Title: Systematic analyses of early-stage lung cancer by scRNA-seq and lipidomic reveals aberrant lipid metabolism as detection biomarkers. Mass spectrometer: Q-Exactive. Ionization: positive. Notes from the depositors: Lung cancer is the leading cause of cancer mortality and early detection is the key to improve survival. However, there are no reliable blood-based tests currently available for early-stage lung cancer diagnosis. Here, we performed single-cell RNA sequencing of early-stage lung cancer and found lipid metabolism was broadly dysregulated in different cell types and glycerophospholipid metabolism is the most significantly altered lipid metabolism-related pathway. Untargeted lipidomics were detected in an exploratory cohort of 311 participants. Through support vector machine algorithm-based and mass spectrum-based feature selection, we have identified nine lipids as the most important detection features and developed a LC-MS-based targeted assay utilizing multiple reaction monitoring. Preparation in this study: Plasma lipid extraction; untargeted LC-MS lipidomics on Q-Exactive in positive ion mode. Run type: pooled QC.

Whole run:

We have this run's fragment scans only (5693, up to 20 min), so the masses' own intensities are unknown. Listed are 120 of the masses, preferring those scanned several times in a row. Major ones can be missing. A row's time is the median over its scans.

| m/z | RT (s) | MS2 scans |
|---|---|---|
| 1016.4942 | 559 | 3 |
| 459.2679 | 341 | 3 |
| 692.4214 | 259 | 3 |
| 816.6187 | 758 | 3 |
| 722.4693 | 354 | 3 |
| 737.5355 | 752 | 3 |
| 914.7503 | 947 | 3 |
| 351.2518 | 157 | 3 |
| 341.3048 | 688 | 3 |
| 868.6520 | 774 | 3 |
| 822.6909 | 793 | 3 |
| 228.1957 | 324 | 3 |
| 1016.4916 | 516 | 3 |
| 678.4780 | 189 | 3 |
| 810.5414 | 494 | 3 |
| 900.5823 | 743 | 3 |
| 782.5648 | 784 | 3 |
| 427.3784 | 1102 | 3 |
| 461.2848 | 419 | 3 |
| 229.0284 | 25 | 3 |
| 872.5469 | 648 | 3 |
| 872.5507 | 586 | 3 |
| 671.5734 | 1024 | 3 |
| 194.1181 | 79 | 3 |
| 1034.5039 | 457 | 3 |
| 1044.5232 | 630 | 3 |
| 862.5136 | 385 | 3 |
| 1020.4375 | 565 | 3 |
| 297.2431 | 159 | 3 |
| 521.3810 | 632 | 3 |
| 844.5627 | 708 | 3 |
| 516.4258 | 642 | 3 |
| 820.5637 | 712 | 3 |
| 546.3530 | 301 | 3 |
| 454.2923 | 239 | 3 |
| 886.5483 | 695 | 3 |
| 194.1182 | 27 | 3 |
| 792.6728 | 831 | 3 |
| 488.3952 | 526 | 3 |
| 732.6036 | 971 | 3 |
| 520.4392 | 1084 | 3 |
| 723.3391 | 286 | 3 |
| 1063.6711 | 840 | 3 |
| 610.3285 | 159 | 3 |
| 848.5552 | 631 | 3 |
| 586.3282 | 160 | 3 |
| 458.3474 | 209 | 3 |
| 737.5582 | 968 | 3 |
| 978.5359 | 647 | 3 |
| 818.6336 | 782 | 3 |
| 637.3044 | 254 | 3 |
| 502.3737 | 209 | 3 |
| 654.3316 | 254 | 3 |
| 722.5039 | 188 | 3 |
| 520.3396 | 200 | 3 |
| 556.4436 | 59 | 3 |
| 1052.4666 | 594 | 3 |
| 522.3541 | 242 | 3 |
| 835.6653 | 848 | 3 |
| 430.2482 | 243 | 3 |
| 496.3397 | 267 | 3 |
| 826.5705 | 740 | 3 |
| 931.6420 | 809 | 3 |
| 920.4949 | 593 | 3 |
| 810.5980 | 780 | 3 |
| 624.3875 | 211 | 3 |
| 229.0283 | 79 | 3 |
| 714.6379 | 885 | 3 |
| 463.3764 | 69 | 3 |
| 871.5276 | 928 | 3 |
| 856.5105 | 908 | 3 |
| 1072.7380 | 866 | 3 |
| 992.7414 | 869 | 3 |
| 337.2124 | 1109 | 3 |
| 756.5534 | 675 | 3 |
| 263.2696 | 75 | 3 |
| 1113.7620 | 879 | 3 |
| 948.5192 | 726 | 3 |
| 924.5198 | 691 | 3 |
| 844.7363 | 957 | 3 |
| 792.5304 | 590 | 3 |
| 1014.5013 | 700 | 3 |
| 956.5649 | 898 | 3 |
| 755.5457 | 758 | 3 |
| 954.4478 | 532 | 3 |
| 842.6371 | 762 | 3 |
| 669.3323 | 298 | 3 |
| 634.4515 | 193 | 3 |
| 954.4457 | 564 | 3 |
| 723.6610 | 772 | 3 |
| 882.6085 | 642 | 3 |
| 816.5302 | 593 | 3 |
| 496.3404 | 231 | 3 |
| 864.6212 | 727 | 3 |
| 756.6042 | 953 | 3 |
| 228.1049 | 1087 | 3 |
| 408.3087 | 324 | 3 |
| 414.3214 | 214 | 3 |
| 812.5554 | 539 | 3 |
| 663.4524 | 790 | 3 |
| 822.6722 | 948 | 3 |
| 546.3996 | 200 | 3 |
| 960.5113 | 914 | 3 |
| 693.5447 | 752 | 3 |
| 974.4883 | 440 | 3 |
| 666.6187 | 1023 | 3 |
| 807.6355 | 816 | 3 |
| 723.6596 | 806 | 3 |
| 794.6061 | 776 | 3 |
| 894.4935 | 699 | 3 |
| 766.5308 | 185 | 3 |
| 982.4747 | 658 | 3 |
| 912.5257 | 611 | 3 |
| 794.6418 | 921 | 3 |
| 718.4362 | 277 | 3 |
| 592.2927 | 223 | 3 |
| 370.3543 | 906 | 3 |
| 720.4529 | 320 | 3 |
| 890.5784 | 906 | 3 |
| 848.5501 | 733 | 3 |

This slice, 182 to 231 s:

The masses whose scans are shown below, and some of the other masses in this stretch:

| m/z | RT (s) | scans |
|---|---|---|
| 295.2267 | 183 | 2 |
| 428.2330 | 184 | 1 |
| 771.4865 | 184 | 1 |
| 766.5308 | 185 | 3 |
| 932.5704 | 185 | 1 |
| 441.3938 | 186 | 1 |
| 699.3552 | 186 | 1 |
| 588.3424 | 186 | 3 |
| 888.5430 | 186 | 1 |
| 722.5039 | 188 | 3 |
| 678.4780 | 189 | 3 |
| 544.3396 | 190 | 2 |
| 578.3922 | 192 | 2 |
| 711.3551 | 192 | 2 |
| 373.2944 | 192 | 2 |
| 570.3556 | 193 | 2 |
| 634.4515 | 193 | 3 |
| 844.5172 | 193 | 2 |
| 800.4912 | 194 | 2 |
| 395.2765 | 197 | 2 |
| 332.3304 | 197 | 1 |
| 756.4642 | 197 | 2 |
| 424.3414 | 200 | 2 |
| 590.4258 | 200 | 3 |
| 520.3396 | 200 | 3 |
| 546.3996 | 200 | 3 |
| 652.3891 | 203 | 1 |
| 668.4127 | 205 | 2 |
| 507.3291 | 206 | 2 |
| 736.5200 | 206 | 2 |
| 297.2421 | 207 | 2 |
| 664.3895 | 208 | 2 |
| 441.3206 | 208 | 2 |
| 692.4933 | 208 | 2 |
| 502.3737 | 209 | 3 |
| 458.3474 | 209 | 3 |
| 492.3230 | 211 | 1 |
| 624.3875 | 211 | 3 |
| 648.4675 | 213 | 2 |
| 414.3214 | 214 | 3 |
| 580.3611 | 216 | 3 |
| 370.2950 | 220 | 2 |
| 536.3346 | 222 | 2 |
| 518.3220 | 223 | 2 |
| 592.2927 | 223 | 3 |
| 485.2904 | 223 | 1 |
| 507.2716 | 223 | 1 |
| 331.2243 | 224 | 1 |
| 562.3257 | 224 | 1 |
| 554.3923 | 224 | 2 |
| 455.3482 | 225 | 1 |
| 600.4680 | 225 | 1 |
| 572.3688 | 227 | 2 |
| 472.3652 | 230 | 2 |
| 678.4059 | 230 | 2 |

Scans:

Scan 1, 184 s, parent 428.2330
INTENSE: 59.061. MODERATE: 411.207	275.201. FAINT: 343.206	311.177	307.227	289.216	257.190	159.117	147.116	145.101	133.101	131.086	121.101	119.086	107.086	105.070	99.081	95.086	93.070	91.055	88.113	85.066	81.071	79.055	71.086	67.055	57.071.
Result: Precursor loses NH3 to 411.207. By mass alone: 121.101 C9H13+, 119.086 C9H11+, 107.086 C8H11+, 93.070 C7H9+, 59.061 C2H7N2+. Tentative formulas, best first: C27H30N3O2+, score 0.79; C19H34N5O4S+, score 0.12. Top candidate: [M+H]+ of C27H29N3O2. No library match.

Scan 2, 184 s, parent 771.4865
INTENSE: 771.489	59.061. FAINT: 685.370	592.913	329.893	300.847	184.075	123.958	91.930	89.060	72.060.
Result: Ion formula C39H72NaO13+; adduct and structure open. This ion alone may not settle the call.

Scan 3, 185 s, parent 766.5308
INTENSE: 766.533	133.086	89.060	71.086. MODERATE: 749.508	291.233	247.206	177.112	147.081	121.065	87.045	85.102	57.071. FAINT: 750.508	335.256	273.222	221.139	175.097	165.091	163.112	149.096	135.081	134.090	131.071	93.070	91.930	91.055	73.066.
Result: Precursor loses NH3 to 749.508. Tentatively CCCCCCCCCc1ccc(OCCOCCOCCOCCOCCOCCOCCOCCOCCOCCOCCOCCO)cc1 or a related isomer (C39H72O13, [M+NH4]+).
Ranked candidates for C39H72O13 [M+NH4]+: CCCCCCCCCc1ccc(OCCOCCOCCOCCOCCOCCOCCOCCOCCOCCOCCOCCO)cc1, p=0.33; CCCCCCC(C)(C)c1ccc(OCCOCCOCCOCCOCCOCCOCCOCCOCCOCCOCCOCCO)cc1, p=0.04; not listed, p=0.63

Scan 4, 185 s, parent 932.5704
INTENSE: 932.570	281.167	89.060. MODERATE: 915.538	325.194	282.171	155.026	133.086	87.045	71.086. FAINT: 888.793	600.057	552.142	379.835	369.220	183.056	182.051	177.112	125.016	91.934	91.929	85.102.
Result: By mass alone: 89.060 C4H9O2+, 87.045 C4H7O2+, 71.086 C5H11+. Commonly read as 89.060 (polyethylene glycol unit), though other structures fit. Formula: undetermined. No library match.

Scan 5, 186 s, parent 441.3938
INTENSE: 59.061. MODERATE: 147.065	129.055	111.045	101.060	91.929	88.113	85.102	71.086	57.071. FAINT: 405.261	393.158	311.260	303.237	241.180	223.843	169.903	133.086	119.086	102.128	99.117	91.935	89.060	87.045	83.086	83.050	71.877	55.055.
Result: Likely formula C27H52O4 ([M+H]+, ion C27H53O4+). Likely class: Fatty Acyls.
Ranked candidates for C27H52O4 [M+H]+: CCCCCCCCCCCCCOC(=O)CCCCC(=O)OCCCCCCCC (in silico), p=0.14; not listed, p=0.86

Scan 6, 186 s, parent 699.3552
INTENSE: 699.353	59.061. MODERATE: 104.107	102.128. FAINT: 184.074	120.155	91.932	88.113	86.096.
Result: By mass alone: 104.107 C5H14NO+, 102.128 C6H16N+, 88.113 C5H14N+, 86.096 C5H12N+, 59.061 C2H7N2+. Commonly read as 104.107 (choline), though other structures fit. Formula: undetermined. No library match.

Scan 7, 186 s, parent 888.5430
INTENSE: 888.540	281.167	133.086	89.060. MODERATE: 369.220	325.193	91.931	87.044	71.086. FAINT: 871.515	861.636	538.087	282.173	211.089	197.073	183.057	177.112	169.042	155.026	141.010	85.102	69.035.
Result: By mass alone: 89.060 C4H9O2+, 87.044 C4H7O2+, 85.102 C6H13+, 71.086 C5H11+. Commonly read as 89.060 (polyethylene glycol unit), though other structures fit. Formula: undetermined. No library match.

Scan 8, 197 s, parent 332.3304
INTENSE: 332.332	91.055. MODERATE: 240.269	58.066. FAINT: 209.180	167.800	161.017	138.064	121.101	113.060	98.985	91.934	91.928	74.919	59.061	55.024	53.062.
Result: Tentatively Benzyl-dimethyl-tetradecylammonium, CCCCCCCCCCCCCC[N+](C)(C)Cc1ccccc1 or a related isomer (C23H42N, [M]+). Likely class: Benzene and substituted derivatives. This scan alone may not settle the call.

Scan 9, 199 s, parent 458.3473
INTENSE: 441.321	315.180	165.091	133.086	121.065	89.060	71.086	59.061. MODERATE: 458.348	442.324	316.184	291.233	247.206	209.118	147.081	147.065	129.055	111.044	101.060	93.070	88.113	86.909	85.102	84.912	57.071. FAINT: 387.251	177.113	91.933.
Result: Ion formula C25H48NO6+; adduct and structure open. Likely class: Benzene and substituted derivatives.

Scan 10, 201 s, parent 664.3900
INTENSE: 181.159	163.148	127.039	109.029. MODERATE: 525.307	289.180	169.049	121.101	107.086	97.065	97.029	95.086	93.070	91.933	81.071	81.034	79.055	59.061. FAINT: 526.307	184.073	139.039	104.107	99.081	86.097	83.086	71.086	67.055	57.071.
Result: Likely formula C32H54O13 ([M+NH4]+, ion C32H58NO13+).

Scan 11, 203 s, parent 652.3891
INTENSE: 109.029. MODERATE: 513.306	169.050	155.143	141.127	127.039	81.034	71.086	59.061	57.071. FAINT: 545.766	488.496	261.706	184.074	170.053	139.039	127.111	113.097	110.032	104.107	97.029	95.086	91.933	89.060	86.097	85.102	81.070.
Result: Likely formula C31H54O13 ([M+NH4]+, ion C31H58NO13+). Likely class: Saccharolipids.
Ranked candidates for C31H54O13 [M+NH4]+: CCCCCCCCCCCCCCC(=O)OC1C(OC(C)=O)C(COC(C)=O)OC(OCC(O)C(O)CO)C1OC(C)=O, p=0.09; CCCCCCCCCCCCCC(=O)OC1C(OC(C)=O)C(COC(C)=O)OC(OCC(O)C(O)CO)C1OC(=O)CC (in silico), p=0.04; not listed, p=0.87

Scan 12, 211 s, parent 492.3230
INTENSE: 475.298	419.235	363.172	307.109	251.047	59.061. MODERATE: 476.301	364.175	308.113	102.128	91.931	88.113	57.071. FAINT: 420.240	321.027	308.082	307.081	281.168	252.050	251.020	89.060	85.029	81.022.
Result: Ion formula C28H47NO4P+; adduct and structure open. Likely class: Organic phosphoric acids and derivatives.

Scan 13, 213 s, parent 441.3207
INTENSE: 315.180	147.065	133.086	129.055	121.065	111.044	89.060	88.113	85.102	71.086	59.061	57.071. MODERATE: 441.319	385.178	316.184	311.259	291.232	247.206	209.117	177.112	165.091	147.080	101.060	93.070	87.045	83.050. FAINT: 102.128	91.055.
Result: Tentatively CCCCCCC(C)(C)c1ccc(OCCOCCOCCOCCOCCO)cc1 or a related isomer (C25H44O6, [M+H]+). Likely class: Benzene and substituted derivatives.
Ranked candidates for C25H44O6 [M+H]+: CCCCCCC(C)(C)c1ccc(OCCOCCOCCOCCOCCO)cc1, p=0.19; CCCCCCCCCc1ccc(OCCOCCOCCOCCOCCO)cc1, p=0.13; not listed, p=0.68

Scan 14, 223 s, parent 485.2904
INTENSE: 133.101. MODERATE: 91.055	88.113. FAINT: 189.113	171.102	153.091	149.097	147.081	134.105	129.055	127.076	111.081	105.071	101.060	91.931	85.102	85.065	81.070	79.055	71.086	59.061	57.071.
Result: [M+H]+ of C29H40O6, probably CCCc1ccc(C2OC(C(O)CO)C3OC(c4ccc(CCC)cc4)OC(CCC)C3O2)cc1. Likely class: Benzene and substituted derivatives.
Ranked candidates for C29H40O6 [M+H]+: CCCc1ccc(C2OC(C(O)CO)C3OC(c4ccc(CCC)cc4)OC(CCC)C3O2)cc1, p=0.74; not listed, p=0.26

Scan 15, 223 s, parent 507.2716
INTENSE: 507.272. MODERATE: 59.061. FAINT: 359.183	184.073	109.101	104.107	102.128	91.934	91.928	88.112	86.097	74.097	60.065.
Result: Comes out with scan 14, and together they fit one molecule, C29H40O6, as [M+H]+ there and [M+Na]+ here. Going by this scan only: By mass alone: 104.107 C5H14NO+, 102.128 C6H16N+, 88.112 C5H14N+, 86.097 C5H12N+, 59.061 C2H7N2+. Commonly read as 104.107 (choline), though other structures fit. Formula: undetermined. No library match.

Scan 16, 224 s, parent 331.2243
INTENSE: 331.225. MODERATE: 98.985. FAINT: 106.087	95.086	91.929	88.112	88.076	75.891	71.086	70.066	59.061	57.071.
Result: Ion formula probably C16H31N2O5+. The call may need more than this one scan.

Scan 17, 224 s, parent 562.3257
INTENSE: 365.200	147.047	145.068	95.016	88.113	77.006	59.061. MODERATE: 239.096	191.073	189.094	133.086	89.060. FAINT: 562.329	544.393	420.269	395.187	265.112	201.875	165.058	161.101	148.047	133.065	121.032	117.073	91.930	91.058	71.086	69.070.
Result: By mass alone: 89.060 C4H9O2+, 88.113 C5H14N+, 59.061 C2H7N2+. Commonly read as 89.060 (polyethylene glycol unit), though other structures fit. Formula: undetermined. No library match.

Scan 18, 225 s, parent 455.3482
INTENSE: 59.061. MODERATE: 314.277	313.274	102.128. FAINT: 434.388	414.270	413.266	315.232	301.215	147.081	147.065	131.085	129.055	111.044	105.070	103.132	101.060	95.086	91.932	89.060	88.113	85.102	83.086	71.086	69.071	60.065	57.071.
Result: Ion formula probably C25H47N2O5+. This ion alone may not settle the call.

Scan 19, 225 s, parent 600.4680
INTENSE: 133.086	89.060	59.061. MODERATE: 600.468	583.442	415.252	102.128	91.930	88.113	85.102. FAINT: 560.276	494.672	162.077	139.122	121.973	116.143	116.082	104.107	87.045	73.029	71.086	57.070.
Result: Precursor loses NH3 to 583.442. Ion formula probably C30H66NO10+. Likely class: Organooxygen compounds.

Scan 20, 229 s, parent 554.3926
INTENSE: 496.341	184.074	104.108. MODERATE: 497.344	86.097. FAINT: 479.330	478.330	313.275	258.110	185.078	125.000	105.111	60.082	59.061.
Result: Likely formula C26H53N2O7P ([M+NH4]+, ion C26H57N3O7P+).

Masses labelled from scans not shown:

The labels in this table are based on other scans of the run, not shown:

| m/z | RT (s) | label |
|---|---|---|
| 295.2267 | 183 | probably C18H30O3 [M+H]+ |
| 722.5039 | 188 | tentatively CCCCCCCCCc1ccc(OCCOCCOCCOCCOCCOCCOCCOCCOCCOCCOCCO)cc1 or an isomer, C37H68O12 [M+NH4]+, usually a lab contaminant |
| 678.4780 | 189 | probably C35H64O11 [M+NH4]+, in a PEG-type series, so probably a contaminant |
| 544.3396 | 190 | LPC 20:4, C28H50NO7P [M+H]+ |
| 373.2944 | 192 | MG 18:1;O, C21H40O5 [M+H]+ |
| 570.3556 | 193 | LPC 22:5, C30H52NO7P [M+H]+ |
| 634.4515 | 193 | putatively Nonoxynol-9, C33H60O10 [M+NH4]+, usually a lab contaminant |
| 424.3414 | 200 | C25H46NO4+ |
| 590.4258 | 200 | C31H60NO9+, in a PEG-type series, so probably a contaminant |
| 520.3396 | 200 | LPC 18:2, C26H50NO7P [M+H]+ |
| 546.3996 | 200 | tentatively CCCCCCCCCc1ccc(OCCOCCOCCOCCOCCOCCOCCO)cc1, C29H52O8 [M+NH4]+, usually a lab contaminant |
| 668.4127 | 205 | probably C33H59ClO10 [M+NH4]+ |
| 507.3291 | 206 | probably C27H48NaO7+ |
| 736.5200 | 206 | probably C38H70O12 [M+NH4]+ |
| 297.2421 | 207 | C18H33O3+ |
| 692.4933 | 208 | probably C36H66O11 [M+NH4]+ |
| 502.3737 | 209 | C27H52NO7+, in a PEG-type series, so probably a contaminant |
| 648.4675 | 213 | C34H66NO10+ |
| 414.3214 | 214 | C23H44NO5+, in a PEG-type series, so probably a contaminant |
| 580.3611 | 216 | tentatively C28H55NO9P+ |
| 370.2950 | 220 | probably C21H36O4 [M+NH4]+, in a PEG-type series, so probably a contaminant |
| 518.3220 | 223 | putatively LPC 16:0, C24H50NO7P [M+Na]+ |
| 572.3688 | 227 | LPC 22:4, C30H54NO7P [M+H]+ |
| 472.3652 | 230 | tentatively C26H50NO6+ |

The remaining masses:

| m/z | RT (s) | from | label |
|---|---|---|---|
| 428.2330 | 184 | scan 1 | no label |
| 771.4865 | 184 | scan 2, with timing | probably [M+Na]+ of the molecule that gives 766.5308 (C39H72O13), usually a lab contaminant |
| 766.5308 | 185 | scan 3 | tentatively CCCCCCCCCc1ccc(OCCOCCOCCOCCOCCOCCOCCOCCOCCOCCOCCOCCO)cc1 or an isomer, C39H72O13 [M+NH4]+, usually a lab contaminant |
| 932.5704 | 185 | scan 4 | no label |
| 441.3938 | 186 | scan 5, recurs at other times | probably C27H52O4 [M+H]+ (perhaps background, or a peak's tail) |
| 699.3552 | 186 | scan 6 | no label |
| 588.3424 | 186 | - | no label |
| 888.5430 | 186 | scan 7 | no label |
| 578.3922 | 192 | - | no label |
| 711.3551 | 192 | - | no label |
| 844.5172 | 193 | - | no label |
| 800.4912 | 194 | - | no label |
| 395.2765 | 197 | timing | probably [M+Na]+ of the molecule that gives 373.2944 (MG 18:1;O) |
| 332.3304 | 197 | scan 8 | tentatively Benzyl-dimethyl-tetradecylammonium or an isomer, C23H42N [M]+, usually a lab contaminant |
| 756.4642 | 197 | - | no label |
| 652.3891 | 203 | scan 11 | probably C31H54O13 [M+NH4]+ |
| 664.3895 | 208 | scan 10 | probably C32H54O13 [M+NH4]+ |
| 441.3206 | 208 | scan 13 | tentatively CCCCCCC(C)(C)c1ccc(OCCOCCOCCOCCOCCO)cc1 or an isomer, C25H44O6 [M+H]+, usually a lab contaminant |
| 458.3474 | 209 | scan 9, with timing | probably [M+NH4]+ of the molecule that gives 441.3206 (tentatively CCCCCCC(C)(C)c1ccc(OCCOCCOCCOCCOCCO)cc1 or an isomer), usually a lab contaminant |
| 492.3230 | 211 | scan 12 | C28H47NO4P+ |
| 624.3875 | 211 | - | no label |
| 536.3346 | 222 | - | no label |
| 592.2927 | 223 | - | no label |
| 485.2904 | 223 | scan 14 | likely CCCc1ccc(C2OC(C(O)CO)C3OC(c4ccc(CCC)cc4)OC(CCC)C3O2)cc1, C29H40O6 [M+H]+ |
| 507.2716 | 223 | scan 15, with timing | probably [M+Na]+ of the molecule that gives 485.2904 (C29H40O6) |
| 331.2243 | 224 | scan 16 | tentatively C16H31N2O5+ |
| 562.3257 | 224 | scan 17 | no label |
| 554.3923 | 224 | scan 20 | probably C26H53N2O7P [M+NH4]+ |
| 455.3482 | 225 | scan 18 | tentatively C25H47N2O5+ |
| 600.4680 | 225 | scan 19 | tentatively C30H66NO10+ |
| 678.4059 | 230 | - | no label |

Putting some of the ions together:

- At 185 s, 2 masses probably come from one molecule, tentatively CCCCCCCCCc1ccc(OCCOCCOCCOCCOCCOCCOCCOCCOCCOCCOCCOCCO)cc1 or an isomer (C39H72O13), usually a lab contaminant: 766.5308 [M+NH4]+ and 771.4865 [M+Na]+.
- At 192 s, 2 masses probably come from one molecule, MG 18:1;O (C21H40O5): 373.2944 [M+H]+ and 395.2765 [M+Na]+.
- At 208 s, 2 masses probably come from one molecule, tentatively CCCCCCC(C)(C)c1ccc(OCCOCCOCCOCCOCCO)cc1 or an isomer (C25H44O6), usually a lab contaminant: 441.3206 [M+H]+ and 458.3474 [M+NH4]+.
- At 223 s, 2 masses probably come from one molecule, likely CCCc1ccc(C2OC(C(O)CO)C3OC(c4ccc(CCC)cc4)OC(CCC)C3O2)cc1 (C29H40O6): 485.2904 [M+H]+ and 507.2716 [M+Na]+.